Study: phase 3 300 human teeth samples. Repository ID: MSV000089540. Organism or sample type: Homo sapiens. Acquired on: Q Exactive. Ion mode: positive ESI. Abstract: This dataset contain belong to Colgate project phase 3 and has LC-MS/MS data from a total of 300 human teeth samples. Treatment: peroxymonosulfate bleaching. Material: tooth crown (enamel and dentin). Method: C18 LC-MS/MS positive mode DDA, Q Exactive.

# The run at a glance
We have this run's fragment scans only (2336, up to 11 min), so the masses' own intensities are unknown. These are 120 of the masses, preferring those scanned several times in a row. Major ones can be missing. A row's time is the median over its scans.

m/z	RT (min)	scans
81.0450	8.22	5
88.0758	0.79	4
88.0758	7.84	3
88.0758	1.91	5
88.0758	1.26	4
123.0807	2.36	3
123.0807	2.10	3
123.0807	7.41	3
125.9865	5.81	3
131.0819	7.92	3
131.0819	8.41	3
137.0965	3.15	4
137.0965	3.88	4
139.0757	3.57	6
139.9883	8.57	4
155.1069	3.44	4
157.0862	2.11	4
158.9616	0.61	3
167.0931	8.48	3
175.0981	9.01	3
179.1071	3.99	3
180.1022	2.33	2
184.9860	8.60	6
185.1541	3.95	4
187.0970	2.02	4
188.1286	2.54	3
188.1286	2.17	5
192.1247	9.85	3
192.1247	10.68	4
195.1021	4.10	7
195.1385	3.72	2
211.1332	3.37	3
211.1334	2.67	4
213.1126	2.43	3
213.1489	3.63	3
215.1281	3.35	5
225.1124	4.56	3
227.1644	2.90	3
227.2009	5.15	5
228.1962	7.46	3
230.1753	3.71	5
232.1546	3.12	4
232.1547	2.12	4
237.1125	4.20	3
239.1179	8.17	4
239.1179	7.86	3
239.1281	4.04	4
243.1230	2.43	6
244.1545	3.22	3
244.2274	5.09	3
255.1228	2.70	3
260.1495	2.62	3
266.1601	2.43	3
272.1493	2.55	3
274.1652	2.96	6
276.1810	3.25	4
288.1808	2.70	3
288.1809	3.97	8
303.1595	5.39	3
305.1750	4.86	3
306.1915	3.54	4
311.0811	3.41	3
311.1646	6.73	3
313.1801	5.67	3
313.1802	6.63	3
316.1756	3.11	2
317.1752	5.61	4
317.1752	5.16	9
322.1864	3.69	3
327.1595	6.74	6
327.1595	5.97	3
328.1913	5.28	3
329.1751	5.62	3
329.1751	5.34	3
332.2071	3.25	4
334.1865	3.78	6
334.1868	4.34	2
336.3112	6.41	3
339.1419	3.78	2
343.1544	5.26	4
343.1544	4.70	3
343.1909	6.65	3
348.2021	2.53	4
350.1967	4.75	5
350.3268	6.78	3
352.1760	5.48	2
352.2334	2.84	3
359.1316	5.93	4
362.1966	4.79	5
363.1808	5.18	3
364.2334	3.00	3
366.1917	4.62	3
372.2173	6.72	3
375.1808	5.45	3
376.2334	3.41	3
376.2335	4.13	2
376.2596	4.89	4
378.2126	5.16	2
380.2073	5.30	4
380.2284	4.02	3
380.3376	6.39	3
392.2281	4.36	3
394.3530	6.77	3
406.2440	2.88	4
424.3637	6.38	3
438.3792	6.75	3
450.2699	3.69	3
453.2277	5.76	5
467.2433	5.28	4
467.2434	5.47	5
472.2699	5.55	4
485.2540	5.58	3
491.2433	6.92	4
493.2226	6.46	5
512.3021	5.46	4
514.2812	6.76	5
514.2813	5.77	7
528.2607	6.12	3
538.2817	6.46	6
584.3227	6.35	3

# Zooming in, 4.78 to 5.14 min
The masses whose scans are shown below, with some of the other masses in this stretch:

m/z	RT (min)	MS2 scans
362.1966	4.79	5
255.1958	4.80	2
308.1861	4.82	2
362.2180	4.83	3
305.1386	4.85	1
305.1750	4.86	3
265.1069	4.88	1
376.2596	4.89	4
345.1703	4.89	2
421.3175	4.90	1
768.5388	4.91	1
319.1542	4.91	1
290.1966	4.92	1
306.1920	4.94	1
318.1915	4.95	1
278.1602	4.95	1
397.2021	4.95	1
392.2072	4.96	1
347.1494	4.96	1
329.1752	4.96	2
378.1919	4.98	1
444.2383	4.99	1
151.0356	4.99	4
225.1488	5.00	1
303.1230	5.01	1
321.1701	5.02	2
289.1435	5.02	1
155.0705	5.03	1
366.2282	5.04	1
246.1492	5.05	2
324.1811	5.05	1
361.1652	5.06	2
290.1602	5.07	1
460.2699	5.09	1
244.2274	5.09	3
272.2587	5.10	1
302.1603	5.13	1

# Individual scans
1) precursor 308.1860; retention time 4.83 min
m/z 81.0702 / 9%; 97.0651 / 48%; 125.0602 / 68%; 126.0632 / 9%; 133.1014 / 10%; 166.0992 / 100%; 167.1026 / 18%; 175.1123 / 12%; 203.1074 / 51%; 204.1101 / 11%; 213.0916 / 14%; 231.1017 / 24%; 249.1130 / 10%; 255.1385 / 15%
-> Ion C17H26NO4+, likely [M+NH4]+ of C17H22O4; structure open. Estimated probability 0.98.
Fragment ions:
255.1385: C17H19O2+ loss of 2 H2O + NH3
249.1130: C14H17O4+ loss of C3H9N
231.1017: C14H15O3+
213.0916: C14H13O2+
203.1074: C13H15O2+ loss of C4H11NO2
175.1123: C12H15O+ loss of C5H11NO3
166.0992: C10H14O2+•
133.1014: C10H13+ loss of C7H13NO4
125.0602: C7H9O2+ loss of C10H17NO2
97.0651: C6H9O+
81.0702: C6H9+

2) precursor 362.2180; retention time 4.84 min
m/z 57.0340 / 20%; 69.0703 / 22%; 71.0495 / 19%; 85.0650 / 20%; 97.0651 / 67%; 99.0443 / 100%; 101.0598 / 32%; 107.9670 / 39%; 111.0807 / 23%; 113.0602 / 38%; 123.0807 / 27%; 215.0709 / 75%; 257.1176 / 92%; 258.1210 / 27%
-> Ion C17H32NO7+, likely [M+NH4]+ of C17H28O7; structure open. A better scan would help confirm this. Estimated probability 0.78.
Fragment ions:
113.0602: C6H9O2+
111.0807: C7H11O+
101.0598: C5H9O2+
99.0443: C5H7O2+
97.0651: C6H9O+
85.0650: C5H9O+
71.0495: C4H7O+
69.0703: C5H9+
57.0340: C3H5O+

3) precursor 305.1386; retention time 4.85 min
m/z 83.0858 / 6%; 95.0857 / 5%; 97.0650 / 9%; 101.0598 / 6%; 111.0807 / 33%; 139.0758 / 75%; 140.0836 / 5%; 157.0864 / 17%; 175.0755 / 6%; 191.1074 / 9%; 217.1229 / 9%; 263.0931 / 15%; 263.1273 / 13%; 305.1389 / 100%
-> Composition C17H21O5+; not identified further. Estimated probability 0.99.
Fragment ions:
305.1389: C17H21O5+ (precursor)
263.0931: C14H15O5+ loss of C3H6
217.1229: C14H17O2+ loss of C3H4O3
191.1074: C12H15O2+ loss of C5H6O3
175.0755: C11H11O2+ loss of C6H10O3
157.0864: C8H13O3+ loss of C9H8O2
139.0758: C8H11O2+ loss of C9H10O3
111.0807: C7H11O+ loss of C10H10O4
101.0598: C5H9O2+
97.0650: C6H9O+
95.0857: C7H11+
83.0858: C6H11+

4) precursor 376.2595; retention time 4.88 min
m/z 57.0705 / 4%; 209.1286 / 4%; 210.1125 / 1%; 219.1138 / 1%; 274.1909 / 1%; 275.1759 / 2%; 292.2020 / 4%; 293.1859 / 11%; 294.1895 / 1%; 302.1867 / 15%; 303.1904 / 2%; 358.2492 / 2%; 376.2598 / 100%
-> Composition C21H34N3O3+; not identified further. Estimated probability 0.93. Class: Benzene and substituted derivatives.
Fragment ions:
376.2598: C21H34N3O3+ (precursor)
358.2492: C21H32N3O2+ loss of H2O
302.1867: C17H24N3O2+ loss of C4H10O
293.1859: C16H25N2O3+ loss of C5H9N
292.2020: C16H26N3O2+ loss of C5H8O
275.1759: C16H23N2O2+ loss of C5H11NO
210.1125: C11H16NO3+ loss of C10H18N2
209.1286: C11H17N2O2+ loss of C10H17NO
57.0705: C4H9+

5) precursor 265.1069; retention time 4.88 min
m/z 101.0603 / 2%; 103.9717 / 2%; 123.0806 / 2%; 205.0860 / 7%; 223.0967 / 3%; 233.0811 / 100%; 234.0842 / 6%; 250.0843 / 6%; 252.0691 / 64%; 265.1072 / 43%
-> Ion C14H17O5+, likely [M+H]+ of C14H16O5; structure open. Estimated probability 0.87.
Fragment ions:
265.1072: C14H17O5+ (precursor)
233.0811: C13H13O4+ loss of CH4O
205.0860: C12H13O3+ loss of C2H4O2

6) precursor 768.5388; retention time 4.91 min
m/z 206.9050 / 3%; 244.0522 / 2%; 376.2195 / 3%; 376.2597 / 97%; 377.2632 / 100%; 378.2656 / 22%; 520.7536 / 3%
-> Likely CC(C)(C)C(=O)Nc1cc(NC(=O)C(C)(C)C)cc(NC(=O)C(C)(C)C)c1 (C21H33N3O3, [2M+NH4]+). Another ion of the same compound would help confirm this. Estimated probability 0.71.
Fragment ions:
376.2597: C21H34N3O3+

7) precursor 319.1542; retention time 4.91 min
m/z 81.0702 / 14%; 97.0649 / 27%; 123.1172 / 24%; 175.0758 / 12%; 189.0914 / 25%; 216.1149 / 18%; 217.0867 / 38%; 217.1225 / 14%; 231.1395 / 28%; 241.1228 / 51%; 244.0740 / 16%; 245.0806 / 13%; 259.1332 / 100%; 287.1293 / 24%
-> Composition C18H23O5+; not identified further. Estimated probability 1.00.
Fragment ions:
287.1293: C17H19O4+ loss of CH4O
259.1332: C16H19O3+ loss of C2H4O2
245.0806: C14H13O4+ loss of C4H10O
244.0740: C14H12O4+•
241.1228: C16H17O2+ loss of C2H6O3
231.1395: C15H19O2+ loss of C3H4O3
217.1225: C14H17O2+ loss of C4H6O3
217.0867: C13H13O3+ loss of C5H10O2
216.1149: C14H16O2+•
189.0914: C12H13O2+ loss of C6H10O3
175.0758: C11H11O2+ loss of C7H12O3
123.1172: C9H15+ loss of C9H8O5
97.0649: C6H9O+
81.0702: C6H9+

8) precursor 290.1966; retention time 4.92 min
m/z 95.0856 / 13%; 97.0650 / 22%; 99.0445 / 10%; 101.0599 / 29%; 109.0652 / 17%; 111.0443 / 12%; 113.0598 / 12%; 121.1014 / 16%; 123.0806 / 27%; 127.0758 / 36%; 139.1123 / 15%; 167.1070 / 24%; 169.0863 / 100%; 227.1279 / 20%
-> Ion C14H28NO5+, likely [M+NH4]+ of C14H24O5; structure open. Estimated probability 0.90.
Fragment ions:
227.1279: C12H19O4+
139.1123: C9H15O+ loss of C5H13NO4
127.0758: C7H11O2+ loss of C7H17NO3
121.1014: C9H13+
113.0598: C6H9O2+ loss of C8H19NO3
111.0443: C6H7O2+
109.0652: C7H9O+
101.0599: C5H9O2+ loss of C9H19NO3
99.0445: C5H7O2+ loss of C9H21NO3
97.0650: C6H9O+ loss of C8H19NO4
95.0856: C7H11+ loss of C7H17NO5

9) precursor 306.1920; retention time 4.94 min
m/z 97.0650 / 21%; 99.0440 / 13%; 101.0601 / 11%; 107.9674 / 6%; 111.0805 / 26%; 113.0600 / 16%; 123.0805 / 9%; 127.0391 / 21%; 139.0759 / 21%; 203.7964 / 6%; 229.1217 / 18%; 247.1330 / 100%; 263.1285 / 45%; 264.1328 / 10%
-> Tentative composition C14H28NO6+. A better scan would help confirm this. Much of the strong signal is not assigned to this ion.

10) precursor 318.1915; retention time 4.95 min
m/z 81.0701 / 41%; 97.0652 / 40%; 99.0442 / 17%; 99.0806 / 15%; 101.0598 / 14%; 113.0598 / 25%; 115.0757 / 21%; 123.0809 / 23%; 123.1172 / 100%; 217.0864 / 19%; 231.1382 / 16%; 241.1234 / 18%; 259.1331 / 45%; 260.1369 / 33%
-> Composition C15H28NO6+; not identified further. Estimated probability 0.96.
Fragment ions:
123.1172: C9H15+ loss of C6H13NO6
115.0757: C6H11O2+
113.0598: C6H9O2+
101.0598: C5H9O2+
99.0806: C6H11O+
99.0442: C5H7O2+
97.0652: C6H9O+
81.0701: C6H9+

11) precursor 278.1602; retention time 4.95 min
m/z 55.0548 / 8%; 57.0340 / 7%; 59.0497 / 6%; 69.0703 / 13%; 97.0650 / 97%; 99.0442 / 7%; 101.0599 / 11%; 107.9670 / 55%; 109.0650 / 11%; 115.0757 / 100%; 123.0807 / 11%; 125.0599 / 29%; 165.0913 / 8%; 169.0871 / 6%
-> Ion C12H24NO6+, likely [M+NH4]+ of C12H20O6; structure open. Estimated probability 0.90.
Fragment ions:
169.0871: C9H13O3+
165.0913: C10H13O2+
125.0599: C7H9O2+
115.0757: C6H11O2+ loss of C6H13NO4
109.0650: C7H9O+
101.0599: C5H9O2+ loss of C7H15NO4
99.0442: C5H7O2+ loss of C7H17NO4
97.0650: C6H9O+ loss of C6H15NO5
69.0703: C5H9+
59.0497: C3H7O+
57.0340: C3H5O+
55.0548: C4H7+

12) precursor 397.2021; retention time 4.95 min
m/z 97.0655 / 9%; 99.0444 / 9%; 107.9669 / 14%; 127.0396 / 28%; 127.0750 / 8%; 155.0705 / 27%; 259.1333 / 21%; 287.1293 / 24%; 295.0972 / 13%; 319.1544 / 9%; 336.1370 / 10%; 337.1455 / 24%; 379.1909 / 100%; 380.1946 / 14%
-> Tentative composition C24H29O5+. Estimated probability 0.77.
Fragment ions:
379.1909: C24H27O4+ loss of H2O
337.1455: C21H21O4+ loss of C3H8O
319.1544: C18H23O5+ loss of C6H6
295.0972: C18H15O4+ loss of C6H14O
287.1293: C17H19O4+ loss of C7H10O
259.1333: C16H19O3+ loss of C8H10O2
155.0705: C8H11O3+
127.0750: C7H11O2+
127.0396: C6H7O3+
99.0444: C5H7O2+
97.0655: C6H9O+

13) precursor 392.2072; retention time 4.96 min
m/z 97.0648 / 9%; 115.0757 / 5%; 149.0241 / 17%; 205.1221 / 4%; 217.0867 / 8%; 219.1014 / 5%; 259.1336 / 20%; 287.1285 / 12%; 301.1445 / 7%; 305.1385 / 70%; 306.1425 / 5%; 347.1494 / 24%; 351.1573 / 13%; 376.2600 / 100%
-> Tentative composition C21H30NO6+. Estimated probability 0.55.
Fragment ions:
347.1494: C19H23O6+ loss of C2H7N
305.1385: C17H21O5+ loss of C4H9NO
301.1445: C18H21O4+ loss of C3H9NO2
287.1285: C17H19O4+ loss of C4H11NO2
259.1336: C16H19O3+ loss of C5H11NO3
219.1014: C13H15O3+ loss of C8H15NO3
217.0867: C13H13O3+ loss of C8H17NO3
205.1221: C13H17O2+ loss of C8H13NO4
149.0241: C8H5O3+
115.0757: C6H11O2+
97.0648: C6H9O+

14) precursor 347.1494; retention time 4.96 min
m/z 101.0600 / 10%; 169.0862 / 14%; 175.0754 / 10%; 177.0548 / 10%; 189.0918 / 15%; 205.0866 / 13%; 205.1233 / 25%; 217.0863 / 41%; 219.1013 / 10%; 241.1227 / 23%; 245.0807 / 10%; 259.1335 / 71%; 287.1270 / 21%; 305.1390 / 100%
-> Tentatively C=C(C)C1(O)OC2CC3(C)OC(=CC3=O)C(C)=CC3OC(=O)C1(C)C32 or a related isomer (C19H22O6, [M+H]+). Estimated probability 0.53.
Candidates for C19H22O6 [M+H]+, with the chance of each:
10% C=C(C)C1(O)OC2CC3(C)OC(=CC3=O)C(C)=CC3OC(=O)C1(C)C32
90% other
Fragment ions:
305.1390: C17H21O5+ loss of C2H2O
259.1335: C16H19O3+ loss of C3H4O3
245.0807: C14H13O4+ loss of C5H10O2
241.1227: C16H17O2+ loss of C3H6O4
219.1013: C13H15O3+ loss of C6H8O3
217.0863: C13H13O3+ loss of C6H10O3
205.1233: C13H17O2+ loss of C6H6O4
205.0866: C12H13O3+ loss of C7H10O3
189.0918: C12H13O2+ loss of C7H10O4
177.0548: C10H9O3+ loss of C9H14O3
175.0754: C11H11O2+ loss of C8H12O4
169.0862: C9H13O3+ loss of C10H10O3
101.0600: C5H9O2+

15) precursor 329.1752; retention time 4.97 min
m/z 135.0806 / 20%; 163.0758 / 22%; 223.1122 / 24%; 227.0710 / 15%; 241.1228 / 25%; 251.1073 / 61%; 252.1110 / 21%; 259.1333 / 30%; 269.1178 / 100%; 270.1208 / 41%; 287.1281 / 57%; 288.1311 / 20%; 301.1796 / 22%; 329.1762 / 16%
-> Composition C20H25O4+; not identified further. Estimated probability 1.00.
Fragment ions:
329.1762: C20H25O4+ (precursor)
301.1796: C19H25O3+ loss of CO
287.1281: C17H19O4+ loss of C3H6
269.1178: C17H17O3+ loss of C3H8O
259.1333: C16H19O3+ loss of C4H6O
251.1073: C17H15O2+
241.1228: C16H17O2+ loss of C4H8O2
227.0710: C14H11O3+ loss of C6H14O
223.1122: C16H15O+ loss of C4H10O3
163.0758: C10H11O2+ loss of C10H14O2
135.0806: C9H11O+ loss of C11H14O3

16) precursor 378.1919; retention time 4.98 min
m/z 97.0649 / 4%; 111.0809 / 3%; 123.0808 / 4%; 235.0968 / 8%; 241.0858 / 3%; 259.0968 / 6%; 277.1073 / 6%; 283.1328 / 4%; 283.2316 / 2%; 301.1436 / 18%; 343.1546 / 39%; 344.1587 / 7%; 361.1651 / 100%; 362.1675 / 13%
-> Ion C20H28NO6+, likely [M+NH4]+ of C20H24O6; structure open. Estimated probability 0.97.
Fragment ions:
361.1651: C20H25O6+ loss of NH3
343.1546: C20H23O5+ loss of H2O + NH3
301.1436: C18H21O4+ loss of C2H7NO2
283.1328: C18H19O3+
277.1073: C15H17O5+ loss of C5H11NO
259.0968: C15H15O4+ loss of C5H13NO2
235.0968: C13H15O4+ loss of C7H13NO2

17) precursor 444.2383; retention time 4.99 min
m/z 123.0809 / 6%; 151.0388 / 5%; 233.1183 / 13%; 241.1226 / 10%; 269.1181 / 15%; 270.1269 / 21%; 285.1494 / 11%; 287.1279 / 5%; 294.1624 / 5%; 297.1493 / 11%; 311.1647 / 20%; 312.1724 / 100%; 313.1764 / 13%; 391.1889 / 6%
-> Ion C25H34NO6+, likely [M+NH4]+ of C25H30O6; structure open. Estimated probability 0.79.
Fragment ions:
312.1724: C20H24O3+•
311.1647: C20H23O3+ loss of C5H11NO3
297.1493: C19H21O3+ loss of C6H13NO3
287.1279: C17H19O4+ loss of C8H15NO2
285.1494: C18H21O3+ loss of C7H13NO3
269.1181: C17H17O3+ loss of C8H17NO3
241.1226: C16H17O2+
233.1183: C14H17O3+
151.0388: C8H7O3+

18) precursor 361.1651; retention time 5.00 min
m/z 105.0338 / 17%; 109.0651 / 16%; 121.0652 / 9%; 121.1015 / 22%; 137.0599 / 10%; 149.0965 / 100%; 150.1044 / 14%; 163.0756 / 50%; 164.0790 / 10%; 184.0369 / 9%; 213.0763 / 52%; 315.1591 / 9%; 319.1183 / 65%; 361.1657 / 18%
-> Composition C20H25O6+; not identified further. Estimated probability 1.00.
Fragment ions:
361.1657: C20H25O6+ (precursor)
319.1183: C17H19O6+ loss of C3H6
315.1591: C19H23O4+ loss of CH2O2
213.0763: C10H13O5+ loss of C10H12O
163.0756: C10H11O2+ loss of C10H14O4
150.1044: C10H14O+•
149.0965: C10H13O+
137.0599: C8H9O2+
121.1015: C9H13+
121.0652: C8H9O+
109.0651: C7H9O+
105.0338: C7H5O+

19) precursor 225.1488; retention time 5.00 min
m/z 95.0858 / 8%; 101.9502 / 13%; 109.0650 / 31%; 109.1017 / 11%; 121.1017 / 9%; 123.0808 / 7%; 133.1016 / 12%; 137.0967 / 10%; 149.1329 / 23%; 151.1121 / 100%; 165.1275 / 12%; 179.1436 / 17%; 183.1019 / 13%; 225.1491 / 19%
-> Composition C13H21O3+; not identified further. Estimated probability 1.00.
Fragment ions:
225.1491: C13H21O3+ (precursor)
183.1019: C10H15O3+ loss of C3H6
179.1436: C12H19O+ loss of CH2O2
165.1275: C11H17O+ loss of C2H4O2
151.1121: C10H15O+ loss of C3H6O2
149.1329: C11H17+ loss of C2H4O3
137.0967: C9H13O+ loss of C4H8O2
133.1016: C10H13+ loss of C3H8O3
121.1017: C9H13+ loss of C4H8O3
109.1017: C8H13+ loss of C5H8O3
109.0650: C7H9O+ loss of C6H12O2
95.0858: C7H11+ loss of C6H10O3

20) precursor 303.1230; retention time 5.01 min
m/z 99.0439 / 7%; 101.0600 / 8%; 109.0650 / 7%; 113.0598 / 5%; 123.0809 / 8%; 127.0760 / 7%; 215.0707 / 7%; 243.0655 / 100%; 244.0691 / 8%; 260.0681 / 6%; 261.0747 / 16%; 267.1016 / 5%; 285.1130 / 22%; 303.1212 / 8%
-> Composition C17H19O5+; not identified further. Estimated probability 1.00.
Fragment ions:
303.1212: C17H19O5+ (precursor)
285.1130: C17H17O4+ loss of H2O
267.1016: C17H15O3+ loss of 2 H2O
243.0655: C14H11O4+ loss of C3H8O
215.0707: C13H11O3+ loss of C4H8O2
127.0760: C7H11O2+ loss of C10H8O3
113.0598: C6H9O2+ loss of C11H10O3
109.0650: C7H9O+ loss of C10H10O4
101.0600: C5H9O2+
99.0439: C5H7O2+

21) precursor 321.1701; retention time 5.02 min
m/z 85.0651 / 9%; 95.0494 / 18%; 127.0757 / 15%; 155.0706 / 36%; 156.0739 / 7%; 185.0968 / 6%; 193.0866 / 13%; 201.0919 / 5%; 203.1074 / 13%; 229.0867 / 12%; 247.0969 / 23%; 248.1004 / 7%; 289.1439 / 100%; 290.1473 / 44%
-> Ion C18H25O5+, likely [M+H]+ of C18H24O5; structure open. Estimated probability 0.95.
Fragment ions:
289.1439: C17H21O4+ loss of CH4O
247.0969: C14H15O4+ loss of C4H10O
203.1074: C13H15O2+ loss of C5H10O3
201.0919: C13H13O2+ loss of C5H12O3
193.0866: C11H13O3+ loss of C7H12O2
185.0968: C13H13O+ loss of C5H12O4
155.0706: C8H11O3+ loss of C10H14O2
127.0757: C7H11O2+ loss of C11H14O3
95.0494: C6H7O+
85.0651: C5H9O+

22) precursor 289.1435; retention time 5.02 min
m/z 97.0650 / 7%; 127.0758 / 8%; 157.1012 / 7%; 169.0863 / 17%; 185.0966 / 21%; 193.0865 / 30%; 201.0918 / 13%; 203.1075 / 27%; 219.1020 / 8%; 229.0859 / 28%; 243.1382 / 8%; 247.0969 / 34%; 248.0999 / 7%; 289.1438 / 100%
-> Composition C17H21O4+; not identified further. May be an in-source fragment. Estimated probability 0.99.
Fragment ions:
289.1438: C17H21O4+ (precursor)
247.0969: C14H15O4+ loss of C3H6
243.1382: C16H19O2+ loss of CH2O2
229.0859: C14H13O3+ loss of C3H8O
219.1020: C13H15O3+ loss of C4H6O
203.1075: C13H15O2+ loss of C4H6O2
201.0918: C13H13O2+ loss of C4H8O2
193.0865: C11H13O3+ loss of C6H8O
185.0966: C13H13O+ loss of C4H8O3
169.0863: C9H13O3+ loss of C8H8O
157.1012: C12H13+ loss of C5H8O4
127.0758: C7H11O2+ loss of C10H10O2
97.0650: C6H9O+ loss of C11H12O3

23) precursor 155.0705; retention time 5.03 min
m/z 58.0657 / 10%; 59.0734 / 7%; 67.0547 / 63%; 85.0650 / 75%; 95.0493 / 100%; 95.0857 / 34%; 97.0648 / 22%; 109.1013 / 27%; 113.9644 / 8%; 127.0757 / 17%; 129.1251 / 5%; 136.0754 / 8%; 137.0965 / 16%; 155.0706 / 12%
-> Composition C8H11O3+; not identified further. Estimated probability 1.00.
Fragment ions:
155.0706: C8H11O3+ (precursor)
127.0757: C7H11O2+ loss of CO
97.0648: C6H9O+ loss of C2H2O2
95.0493: C6H7O+ loss of C2H4O2
85.0650: C5H9O+ loss of C3H2O2
67.0547: C5H7+ loss of C3H4O3

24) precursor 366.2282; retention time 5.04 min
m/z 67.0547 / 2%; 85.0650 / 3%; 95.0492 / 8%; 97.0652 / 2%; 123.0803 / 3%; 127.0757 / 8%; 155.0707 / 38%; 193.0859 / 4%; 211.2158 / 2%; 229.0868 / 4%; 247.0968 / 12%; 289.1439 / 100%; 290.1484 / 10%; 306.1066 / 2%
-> Ion C20H32NO5+, likely [M+NH4]+ of C20H28O5; structure open. Estimated probability 0.71.
Fragment ions:
289.1439: C17H21O4+
155.0707: C8H11O3+
127.0757: C7H11O2+
95.0492: C6H7O+

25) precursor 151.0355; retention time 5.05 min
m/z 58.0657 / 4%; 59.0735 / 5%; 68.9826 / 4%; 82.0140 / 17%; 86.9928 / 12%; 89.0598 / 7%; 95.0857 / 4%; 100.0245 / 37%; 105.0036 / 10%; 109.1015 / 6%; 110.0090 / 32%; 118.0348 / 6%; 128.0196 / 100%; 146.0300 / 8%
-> Reads as magnesium adduct ion (MgC5H7N2O2+). Estimated probability 0.79.

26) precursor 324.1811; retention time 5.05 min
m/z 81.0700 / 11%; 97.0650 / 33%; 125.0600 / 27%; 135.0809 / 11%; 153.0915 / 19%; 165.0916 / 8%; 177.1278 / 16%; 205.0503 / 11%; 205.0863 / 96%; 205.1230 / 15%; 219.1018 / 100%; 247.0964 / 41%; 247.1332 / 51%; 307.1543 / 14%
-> Composition C17H26NO5+; not identified further. Estimated probability 0.98.
Fragment ions:
307.1543: C17H23O5+ loss of NH3
247.1332: C15H19O3+ loss of C2H7NO2
247.0964: C14H15O4+
219.1018: C13H15O3+ loss of C4H11NO2
205.1230: C13H17O2+ loss of C4H9NO3
205.0863: C12H13O3+ loss of C5H13NO2
177.1278: C12H17O+ loss of C5H9NO4
165.0916: C10H13O2+ loss of C7H13NO3
153.0915: C9H13O2+ loss of C8H13NO3
135.0809: C9H11O+ loss of C8H15NO4
125.0600: C7H9O2+ loss of C10H17NO3
97.0650: C6H9O+
81.0700: C6H9+

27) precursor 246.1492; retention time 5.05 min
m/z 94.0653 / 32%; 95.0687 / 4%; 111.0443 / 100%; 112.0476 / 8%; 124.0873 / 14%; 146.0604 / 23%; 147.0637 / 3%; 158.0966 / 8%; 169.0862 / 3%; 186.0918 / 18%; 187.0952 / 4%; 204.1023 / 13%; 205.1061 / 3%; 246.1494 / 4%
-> Ion C15H20NO2+, likely [M+H]+ of C15H19NO2; structure open. Estimated probability 0.81.
Fragment ions:
246.1494: C15H20NO2+ (precursor)
204.1023: C12H14NO2+ loss of C3H6
186.0918: C12H12NO+ loss of C3H8O
158.0966: C11H12N+ loss of C4H8O2
146.0604: C9H8NO+ loss of C6H12O
111.0443: C6H7O2+ loss of C9H13N
94.0653: C6H8N+ loss of C9H12O2

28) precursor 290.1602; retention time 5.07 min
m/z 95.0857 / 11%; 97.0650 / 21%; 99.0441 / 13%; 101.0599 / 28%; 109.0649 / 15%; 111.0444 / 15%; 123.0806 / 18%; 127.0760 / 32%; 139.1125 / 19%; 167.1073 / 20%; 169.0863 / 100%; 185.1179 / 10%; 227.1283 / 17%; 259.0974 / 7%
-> Ion C13H24NO6+, likely [M+NH4]+ of C13H20O6; structure open. Estimated probability 0.88.
Candidates for C13H20O6 [M+NH4]+, with the chance of each:
5% 6,8-dioxotridecanedioic acid, O=C(O)CCCCC(=O)CC(=O)CCCCC(=O)O
3% CCC1CC(=O)OC(C)CC(=O)OC(C)CC(=O)O1
3% CC(C)(CC(=O)CC(=O)CC(C)(C)C(=O)O)C(=O)O (in silico)
89% other
Fragment ions:
227.1283: C12H19O4+ loss of CH5NO2
185.1179: C10H17O3+ loss of C3H7NO3
169.0863: C9H13O3+ loss of C4H11NO3
167.1073: C10H15O2+ loss of C3H9NO4
139.1125: C9H15O+ loss of C4H9NO5
127.0760: C7H11O2+ loss of C6H13NO4
111.0444: C6H7O2+ loss of C7H17NO4
109.0649: C7H9O+ loss of C6H15NO5
101.0599: C5H9O2+ loss of C8H15NO4
99.0441: C5H7O2+ loss of C8H17NO4
97.0650: C6H9O+ loss of C7H15NO5
95.0857: C7H11+ loss of C6H13NO6

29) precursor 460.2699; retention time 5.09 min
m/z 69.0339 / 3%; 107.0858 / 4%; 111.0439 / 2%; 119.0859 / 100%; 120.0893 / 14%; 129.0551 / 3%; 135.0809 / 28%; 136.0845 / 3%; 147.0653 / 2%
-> By mass alone: 135.0809 C9H11O+, 119.0859 C9H11+. Formula: undetermined. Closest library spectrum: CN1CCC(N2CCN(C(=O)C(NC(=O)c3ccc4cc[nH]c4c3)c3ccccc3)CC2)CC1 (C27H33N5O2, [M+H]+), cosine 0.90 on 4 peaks; too weak to name it.

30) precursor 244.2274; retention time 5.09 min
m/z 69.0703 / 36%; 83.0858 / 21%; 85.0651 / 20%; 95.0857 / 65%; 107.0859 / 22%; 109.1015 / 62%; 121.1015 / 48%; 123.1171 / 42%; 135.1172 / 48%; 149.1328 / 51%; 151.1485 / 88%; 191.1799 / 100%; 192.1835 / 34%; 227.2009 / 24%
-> Composition C14H30NO2+; not identified further. Estimated probability 1.00.
Fragment ions:
227.2009: C14H27O2+ loss of NH3
191.1799: C14H23+ loss of 2 H2O + NH3
151.1485: C11H19+
149.1328: C11H17+
123.1171: C9H15+
121.1015: C9H13+
109.1015: C8H13+
107.0859: C8H11+
95.0857: C7H11+
85.0651: C5H9O+ loss of C9H21NO
83.0858: C6H11+ loss of C8H19NO2
69.0703: C5H9+ loss of C9H21NO2

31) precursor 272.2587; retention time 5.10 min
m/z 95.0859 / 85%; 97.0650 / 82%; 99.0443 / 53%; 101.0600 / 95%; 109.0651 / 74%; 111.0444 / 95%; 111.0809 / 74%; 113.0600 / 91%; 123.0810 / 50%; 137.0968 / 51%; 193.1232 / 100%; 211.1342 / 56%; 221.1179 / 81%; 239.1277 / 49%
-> Composition C16H34NO2+; not identified further. A better scan would help confirm this. Estimated probability 0.98.
Fragment ions:
137.0968: C9H13O+
113.0600: C6H9O2+
111.0809: C7H11O+
109.0651: C7H9O+
101.0600: C5H9O2+ loss of C11H25N
99.0443: C5H7O2+
97.0650: C6H9O+
95.0859: C7H11+

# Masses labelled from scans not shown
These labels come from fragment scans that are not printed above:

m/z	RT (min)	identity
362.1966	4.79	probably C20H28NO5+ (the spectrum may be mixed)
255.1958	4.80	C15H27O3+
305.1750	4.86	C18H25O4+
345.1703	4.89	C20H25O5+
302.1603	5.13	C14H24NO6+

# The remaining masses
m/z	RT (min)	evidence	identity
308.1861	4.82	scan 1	probably C17H22O4 [M+NH4]+
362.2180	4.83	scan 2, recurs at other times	probably C17H28O7 [M+NH4]+ (perhaps background, or a peak's tail)
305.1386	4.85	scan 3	C17H21O5+
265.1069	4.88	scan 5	probably C14H16O5 [M+H]+
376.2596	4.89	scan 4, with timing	probably [M+H]+ of the molecule that gives 768.5388 (C21H33N3O3), usually a lab contaminant
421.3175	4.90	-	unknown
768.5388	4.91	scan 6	likely CC(C)(C)C(=O)Nc1cc(NC(=O)C(C)(C)C)cc(NC(=O)C(C)(C)C)c1, C21H33N3O3 [2M+NH4]+, usually a lab contaminant
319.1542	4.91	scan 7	C18H23O5+
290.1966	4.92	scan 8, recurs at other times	probably C14H24O5 [M+NH4]+ (perhaps background, or a peak's tail)
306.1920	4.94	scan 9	tentatively C14H28NO6+ (the spectrum may be mixed)
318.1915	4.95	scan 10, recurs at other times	C15H28NO6+ (perhaps background, or a peak's tail)
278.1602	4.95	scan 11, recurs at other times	probably C12H20O6 [M+NH4]+ (perhaps background, or a peak's tail)
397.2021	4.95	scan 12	tentatively C24H29O5+
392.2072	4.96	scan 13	tentatively C21H30NO6+
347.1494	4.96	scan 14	tentatively C=C(C)C1(O)OC2CC3(C)OC(=CC3=O)C(C)=CC3OC(=O)C1(C)C32 or an isomer, C19H22O6 [M+H]+
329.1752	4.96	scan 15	C20H25O4+
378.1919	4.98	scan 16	probably C20H24O6 [M+NH4]+
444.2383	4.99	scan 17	probably C25H30O6 [M+NH4]+
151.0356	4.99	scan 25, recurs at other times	probably a magnesium adduct ion (perhaps background, or a peak's tail)
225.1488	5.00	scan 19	C13H21O3+
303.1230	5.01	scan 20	C17H19O5+
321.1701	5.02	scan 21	probably C18H24O5 [M+H]+
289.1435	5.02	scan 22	C17H21O4+
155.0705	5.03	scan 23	C8H11O3+
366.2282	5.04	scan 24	probably C20H28O5 [M+NH4]+
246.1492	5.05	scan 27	probably C15H19NO2 [M+H]+
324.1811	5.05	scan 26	C17H26NO5+
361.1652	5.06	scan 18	C20H25O6+
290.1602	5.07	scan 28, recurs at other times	probably C13H20O6 [M+NH4]+ (perhaps background, or a peak's tail)
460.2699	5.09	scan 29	unknown
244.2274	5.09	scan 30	C14H30NO2+
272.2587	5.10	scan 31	probably C16H34NO2+

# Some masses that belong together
- At 4.91 min, 2 masses probably come from one molecule, likely CC(C)(C)C(=O)Nc1cc(NC(=O)C(C)(C)C)cc(NC(=O)C(C)(C)C)c1 (C21H33N3O3), usually a lab contaminant: 768.5388 [2M+NH4]+ and 376.2596 [M+H]+.